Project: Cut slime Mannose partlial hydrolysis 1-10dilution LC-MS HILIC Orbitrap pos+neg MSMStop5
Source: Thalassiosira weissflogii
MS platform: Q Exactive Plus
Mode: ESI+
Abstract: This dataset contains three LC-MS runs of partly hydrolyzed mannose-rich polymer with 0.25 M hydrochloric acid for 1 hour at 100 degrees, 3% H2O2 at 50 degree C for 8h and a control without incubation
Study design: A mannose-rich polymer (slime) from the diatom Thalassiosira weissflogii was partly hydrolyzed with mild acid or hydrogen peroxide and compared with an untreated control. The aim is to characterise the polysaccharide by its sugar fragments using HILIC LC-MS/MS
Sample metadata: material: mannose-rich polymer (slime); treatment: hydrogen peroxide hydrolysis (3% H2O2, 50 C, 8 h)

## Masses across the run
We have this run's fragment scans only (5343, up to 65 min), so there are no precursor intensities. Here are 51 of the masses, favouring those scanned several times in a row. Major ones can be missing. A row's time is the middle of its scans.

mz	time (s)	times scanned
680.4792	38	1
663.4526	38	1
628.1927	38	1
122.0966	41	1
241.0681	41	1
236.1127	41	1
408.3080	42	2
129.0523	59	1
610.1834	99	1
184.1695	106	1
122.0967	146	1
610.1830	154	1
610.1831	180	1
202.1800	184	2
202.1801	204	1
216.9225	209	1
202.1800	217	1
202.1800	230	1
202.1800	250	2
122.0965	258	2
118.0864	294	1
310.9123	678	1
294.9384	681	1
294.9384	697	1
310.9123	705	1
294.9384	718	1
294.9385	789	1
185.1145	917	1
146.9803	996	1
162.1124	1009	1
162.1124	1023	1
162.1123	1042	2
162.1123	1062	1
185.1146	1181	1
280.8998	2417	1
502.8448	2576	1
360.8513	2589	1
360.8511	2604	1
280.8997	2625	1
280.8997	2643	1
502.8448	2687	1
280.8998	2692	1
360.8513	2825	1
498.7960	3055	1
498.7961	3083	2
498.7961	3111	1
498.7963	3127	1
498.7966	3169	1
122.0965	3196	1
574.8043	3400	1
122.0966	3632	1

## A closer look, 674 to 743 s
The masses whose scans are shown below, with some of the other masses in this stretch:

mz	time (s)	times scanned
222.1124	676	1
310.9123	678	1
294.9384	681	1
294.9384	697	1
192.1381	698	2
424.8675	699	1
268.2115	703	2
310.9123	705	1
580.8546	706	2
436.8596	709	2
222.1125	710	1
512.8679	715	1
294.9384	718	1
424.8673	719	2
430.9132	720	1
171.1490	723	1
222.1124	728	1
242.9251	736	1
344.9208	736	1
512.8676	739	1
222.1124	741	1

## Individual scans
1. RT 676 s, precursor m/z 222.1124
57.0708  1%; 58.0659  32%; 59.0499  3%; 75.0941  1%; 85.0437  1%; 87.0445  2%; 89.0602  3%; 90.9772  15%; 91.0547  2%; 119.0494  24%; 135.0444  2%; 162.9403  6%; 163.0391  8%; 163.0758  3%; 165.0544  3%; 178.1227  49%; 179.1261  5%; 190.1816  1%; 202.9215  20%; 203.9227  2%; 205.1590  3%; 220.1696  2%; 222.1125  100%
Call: The ion is C12H16NO3+. Estimated probability 1.00.
Chance of each structure for C12H16NO3 [M]+: C[N+](C)(C)CC(=O)c1ccc(C(=O)O)cc1 (in silico), p=0.09 | C[N+](C)(C)C(C(=O)O)C(=O)c1ccccc1 (in silico), p=0.07 | other, p=0.84
Assigned peaks: 58.0659: C3H8N+ | 59.0499: C3H7O+ | 87.0445: C4H7O2+ | 91.0547: C7H7+ | 119.0494: C8H7O+ | 135.0444: C8H7O2+ | 163.0391: C9H7O3+ | 163.0758: C10H11O2+ | 165.0544: C9H9O3+ | 178.1227: C11H16NO+ | 222.1125: precursor

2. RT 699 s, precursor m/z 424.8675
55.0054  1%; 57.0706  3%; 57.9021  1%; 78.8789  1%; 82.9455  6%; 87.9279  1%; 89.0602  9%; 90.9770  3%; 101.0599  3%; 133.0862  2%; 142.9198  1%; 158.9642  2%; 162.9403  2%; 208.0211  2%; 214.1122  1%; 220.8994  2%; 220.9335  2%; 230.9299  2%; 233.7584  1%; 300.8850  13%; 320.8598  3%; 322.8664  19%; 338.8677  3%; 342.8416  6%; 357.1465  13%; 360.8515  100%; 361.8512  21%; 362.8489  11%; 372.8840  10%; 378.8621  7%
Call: Reads as inorganic or metal-containing ion. Estimated probability 0.80.

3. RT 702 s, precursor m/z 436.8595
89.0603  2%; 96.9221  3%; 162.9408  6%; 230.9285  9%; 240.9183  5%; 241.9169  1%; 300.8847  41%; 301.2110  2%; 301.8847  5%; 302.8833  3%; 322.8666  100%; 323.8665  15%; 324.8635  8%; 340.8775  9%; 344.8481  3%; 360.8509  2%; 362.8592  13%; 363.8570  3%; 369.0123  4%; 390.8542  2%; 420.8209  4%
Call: Reads as inorganic or metal-containing ion. Estimated probability 0.80.

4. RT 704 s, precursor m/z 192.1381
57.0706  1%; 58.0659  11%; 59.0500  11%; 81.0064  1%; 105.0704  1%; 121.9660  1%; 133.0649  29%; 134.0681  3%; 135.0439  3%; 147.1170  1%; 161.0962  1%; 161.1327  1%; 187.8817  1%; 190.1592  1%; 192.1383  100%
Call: Ion C12H18NO+, likely [M+H]+ of C12H17NO; structure open. Estimated probability 0.75.
Assigned peaks: 58.0659: C3H8N+ | 59.0500: C3H7O+ | 133.0649: C9H9O+ | 192.1383: precursor

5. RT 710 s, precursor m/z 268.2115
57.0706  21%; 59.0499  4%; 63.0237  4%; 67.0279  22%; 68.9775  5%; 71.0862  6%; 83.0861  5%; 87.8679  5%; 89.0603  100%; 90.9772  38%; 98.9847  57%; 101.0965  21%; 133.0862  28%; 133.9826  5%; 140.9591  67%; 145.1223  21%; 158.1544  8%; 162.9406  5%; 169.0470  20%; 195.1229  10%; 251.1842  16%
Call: [M+NH4]+ of C12H26O5; probably Tetraethyleneglycol monobutyl ether, CCCCOCCOCCOCCOCCO or a near isomer. Estimated probability 0.88. Likely class: Organooxygen compounds.
Chance of each structure for C12H26O5 [M+NH4]+: Tetraethyleneglycol monobutyl ether, CCCCOCCOCCOCCOCCO, p=0.42 | other, p=0.58
Assigned peaks: 57.0706: C4H9+ | 59.0499: C3H7O+ | 63.0237: C5H3+ | 71.0862: C5H11+ | 83.0861: C6H11+ | 89.0603: C4H9O2+ | 101.0965: C6H13O+ | 133.0862: C6H13O3+ | 145.1223: C8H17O2+ | 158.1544: C9H20NO+ | 195.1229: C8H19O5+ | 251.1842: C12H27O5+

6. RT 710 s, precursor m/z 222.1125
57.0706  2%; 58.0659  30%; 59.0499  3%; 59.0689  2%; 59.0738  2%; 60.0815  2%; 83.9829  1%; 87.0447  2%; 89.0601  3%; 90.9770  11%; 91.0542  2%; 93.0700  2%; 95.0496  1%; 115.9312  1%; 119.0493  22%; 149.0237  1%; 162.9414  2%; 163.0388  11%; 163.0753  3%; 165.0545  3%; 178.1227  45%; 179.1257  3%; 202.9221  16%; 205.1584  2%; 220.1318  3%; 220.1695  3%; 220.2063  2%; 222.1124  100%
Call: The ion is C12H16NO3+. Estimated probability 1.00.
Chance of each structure for C12H16NO3 [M]+: C[N+](C)(C)CC(=O)c1ccc(C(=O)O)cc1 (in silico), p=0.09 | C[N+](C)(C)C(C(=O)O)C(=O)c1ccccc1 (in silico), p=0.07 | other, p=0.84
Assigned peaks: 58.0659: C3H8N+ | 59.0499: C3H7O+ | 87.0447: C4H7O2+ | 91.0542: C7H7+ | 93.0700: C7H9+ | 119.0493: C8H7O+ | 163.0388: C9H7O3+ | 163.0753: C10H11O2+ | 165.0545: C9H9O3+ | 178.1227: C11H16NO+ | 222.1124: precursor

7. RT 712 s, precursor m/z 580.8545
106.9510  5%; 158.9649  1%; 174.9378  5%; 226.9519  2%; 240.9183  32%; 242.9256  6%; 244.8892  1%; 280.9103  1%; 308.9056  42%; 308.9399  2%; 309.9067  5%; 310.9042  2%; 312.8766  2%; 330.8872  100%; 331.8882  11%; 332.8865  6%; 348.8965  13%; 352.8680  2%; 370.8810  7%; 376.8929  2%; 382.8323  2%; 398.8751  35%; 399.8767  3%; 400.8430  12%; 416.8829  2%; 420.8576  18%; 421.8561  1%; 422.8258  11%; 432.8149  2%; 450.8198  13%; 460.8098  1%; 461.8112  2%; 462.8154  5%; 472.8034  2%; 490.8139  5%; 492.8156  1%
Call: Reads as inorganic or metal-containing ion. Estimated probability 0.80.

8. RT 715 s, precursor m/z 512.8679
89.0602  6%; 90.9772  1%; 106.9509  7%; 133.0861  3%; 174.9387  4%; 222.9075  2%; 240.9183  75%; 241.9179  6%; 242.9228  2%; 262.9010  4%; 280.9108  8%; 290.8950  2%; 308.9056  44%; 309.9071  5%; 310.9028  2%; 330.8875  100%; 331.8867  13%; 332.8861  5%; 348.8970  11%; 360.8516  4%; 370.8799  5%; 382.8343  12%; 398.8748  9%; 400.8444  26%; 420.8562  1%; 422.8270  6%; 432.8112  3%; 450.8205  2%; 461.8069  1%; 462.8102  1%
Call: Reads as inorganic or metal-containing ion. Estimated probability 0.80.

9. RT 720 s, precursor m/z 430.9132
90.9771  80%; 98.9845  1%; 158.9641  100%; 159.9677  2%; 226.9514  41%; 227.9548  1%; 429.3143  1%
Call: Reads as salt cluster ion. Estimated probability 0.80.

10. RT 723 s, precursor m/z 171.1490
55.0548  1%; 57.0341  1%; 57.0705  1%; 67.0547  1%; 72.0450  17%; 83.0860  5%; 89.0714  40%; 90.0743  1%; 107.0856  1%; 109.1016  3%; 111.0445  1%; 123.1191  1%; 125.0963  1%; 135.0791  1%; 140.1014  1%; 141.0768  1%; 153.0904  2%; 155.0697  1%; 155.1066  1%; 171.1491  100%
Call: Tentatively 3-Cyclohexyl-1,1-dimethylurea, CN(C)C(=O)NC1CCCCC1 (C9H18N2O, [M+H]+). Estimated probability 0.65.
Chance of each structure for C9H18N2O [M+H]+: 3-Cyclohexyl-1,1-dimethylurea, CN(C)C(=O)NC1CCCCC1, p=0.65 | other, p=0.35
Assigned peaks: 72.0450: C3H6NO+ | 83.0860: C6H11+ | 89.0714: C3H9N2O+ | 109.1016: C8H13+ | 171.1491: precursor

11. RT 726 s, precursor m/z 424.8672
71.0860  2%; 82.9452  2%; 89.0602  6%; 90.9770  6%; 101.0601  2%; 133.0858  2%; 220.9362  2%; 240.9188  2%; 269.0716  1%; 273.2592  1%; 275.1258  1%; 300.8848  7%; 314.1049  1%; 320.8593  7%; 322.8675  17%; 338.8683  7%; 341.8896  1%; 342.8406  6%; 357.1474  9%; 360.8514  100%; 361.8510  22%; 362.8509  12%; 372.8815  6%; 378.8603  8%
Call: Reads as inorganic or metal-containing ion. Estimated probability 0.80.

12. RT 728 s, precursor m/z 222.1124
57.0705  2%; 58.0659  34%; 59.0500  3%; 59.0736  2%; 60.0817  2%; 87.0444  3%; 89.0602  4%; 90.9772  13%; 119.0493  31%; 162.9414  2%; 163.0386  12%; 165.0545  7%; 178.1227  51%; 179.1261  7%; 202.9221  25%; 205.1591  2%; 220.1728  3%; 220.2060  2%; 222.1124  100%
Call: The ion is C12H16NO3+. Estimated probability 1.00.
Chance of each structure for C12H16NO3 [M]+: C[N+](C)(C)CC(=O)c1ccc(C(=O)O)cc1 (in silico), p=0.09 | C[N+](C)(C)C(C(=O)O)C(=O)c1ccccc1 (in silico), p=0.07 | other, p=0.84
Assigned peaks: 57.0705: C4H9+ | 58.0659: C3H8N+ | 59.0500: C3H7O+ | 87.0444: C4H7O2+ | 119.0493: C8H7O+ | 163.0386: C9H7O3+ | 165.0545: C9H9O3+ | 178.1227: C11H16NO+ | 222.1124: precursor

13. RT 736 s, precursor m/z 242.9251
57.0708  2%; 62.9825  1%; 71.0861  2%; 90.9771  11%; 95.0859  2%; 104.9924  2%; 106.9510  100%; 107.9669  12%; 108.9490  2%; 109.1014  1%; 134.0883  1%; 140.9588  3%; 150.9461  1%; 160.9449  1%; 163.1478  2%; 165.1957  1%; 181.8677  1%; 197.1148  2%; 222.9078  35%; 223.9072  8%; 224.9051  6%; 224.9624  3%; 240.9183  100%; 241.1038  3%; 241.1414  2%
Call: Reads as inorganic or metal-containing ion. Estimated probability 0.80.

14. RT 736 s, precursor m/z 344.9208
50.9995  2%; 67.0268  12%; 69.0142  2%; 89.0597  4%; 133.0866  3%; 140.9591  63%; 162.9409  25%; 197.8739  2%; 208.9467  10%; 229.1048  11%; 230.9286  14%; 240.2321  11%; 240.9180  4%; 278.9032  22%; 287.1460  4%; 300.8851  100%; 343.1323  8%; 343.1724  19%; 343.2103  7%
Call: Reads as inorganic or metal-containing ion. Estimated probability 0.80.

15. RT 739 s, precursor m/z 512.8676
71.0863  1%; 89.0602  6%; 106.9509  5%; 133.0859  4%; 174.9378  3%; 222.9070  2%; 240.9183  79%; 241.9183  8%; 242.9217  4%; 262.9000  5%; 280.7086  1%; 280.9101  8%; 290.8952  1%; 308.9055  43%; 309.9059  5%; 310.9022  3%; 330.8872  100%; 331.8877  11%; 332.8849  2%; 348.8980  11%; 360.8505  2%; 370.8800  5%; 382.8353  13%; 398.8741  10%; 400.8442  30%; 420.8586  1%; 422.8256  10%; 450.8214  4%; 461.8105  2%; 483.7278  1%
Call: Reads as inorganic or metal-containing ion. Estimated probability 0.80.

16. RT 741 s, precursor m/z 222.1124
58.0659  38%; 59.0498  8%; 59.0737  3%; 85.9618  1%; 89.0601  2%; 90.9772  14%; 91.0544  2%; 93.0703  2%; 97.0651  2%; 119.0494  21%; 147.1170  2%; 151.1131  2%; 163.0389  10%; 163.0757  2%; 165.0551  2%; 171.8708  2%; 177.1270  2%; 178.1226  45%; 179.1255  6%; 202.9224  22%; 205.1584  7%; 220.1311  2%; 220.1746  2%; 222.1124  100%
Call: The ion is C12H16NO3+. Estimated probability 1.00.
Chance of each structure for C12H16NO3 [M]+: C[N+](C)(C)CC(=O)c1ccc(C(=O)O)cc1 (in silico), p=0.09 | C[N+](C)(C)C(C(=O)O)C(=O)c1ccccc1 (in silico), p=0.07 | other, p=0.84
Assigned peaks: 58.0659: C3H8N+ | 59.0498: C3H7O+ | 91.0544: C7H7+ | 93.0703: C7H9+ | 97.0651: C6H9O+ | 119.0494: C8H7O+ | 147.1170: C11H15+ | 151.1131: C10H15O+ | 163.0389: C9H7O3+ | 163.0757: C10H11O2+ | 165.0551: C9H9O3+ | 178.1226: C11H16NO+ | 222.1124: precursor

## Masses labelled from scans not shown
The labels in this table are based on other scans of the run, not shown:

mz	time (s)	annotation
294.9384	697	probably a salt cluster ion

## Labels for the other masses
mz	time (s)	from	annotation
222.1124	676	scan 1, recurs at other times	C12H16NO3+ (perhaps background, or a peak's tail)
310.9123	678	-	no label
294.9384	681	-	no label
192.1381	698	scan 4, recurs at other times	probably C12H17NO [M+H]+ (perhaps background, or a peak's tail)
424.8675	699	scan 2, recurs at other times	probably an inorganic or metal-containing ion (perhaps background, or a peak's tail)
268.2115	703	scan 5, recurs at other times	likely Tetraethyleneglycol monobutyl ether or an isomer, C12H26O5 [M+NH4]+, usually a lab contaminant (perhaps background, or a peak's tail)
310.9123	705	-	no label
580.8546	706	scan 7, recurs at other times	probably an inorganic or metal-containing ion (perhaps background, or a peak's tail)
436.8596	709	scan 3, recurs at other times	probably an inorganic or metal-containing ion (perhaps background, or a peak's tail)
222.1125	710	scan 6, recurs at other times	C12H16NO3+ (perhaps background, or a peak's tail)
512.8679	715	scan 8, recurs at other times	probably an inorganic or metal-containing ion (perhaps background, or a peak's tail)
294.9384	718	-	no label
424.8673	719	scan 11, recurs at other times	probably an inorganic or metal-containing ion (perhaps background, or a peak's tail)
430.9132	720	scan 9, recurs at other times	probably a salt cluster ion (perhaps background, or a peak's tail)
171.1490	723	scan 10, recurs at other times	tentatively 3-Cyclohexyl-1,1-dimethylurea, C9H18N2O [M+H]+ (perhaps background, or a peak's tail)
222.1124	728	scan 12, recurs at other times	C12H16NO3+ (perhaps background, or a peak's tail)
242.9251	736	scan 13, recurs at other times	probably an inorganic or metal-containing ion (perhaps background, or a peak's tail)
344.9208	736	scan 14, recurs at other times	probably an inorganic or metal-containing ion (perhaps background, or a peak's tail)
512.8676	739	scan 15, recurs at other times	probably an inorganic or metal-containing ion (perhaps background, or a peak's tail)
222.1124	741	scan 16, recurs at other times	C12H16NO3+ (perhaps background, or a peak's tail)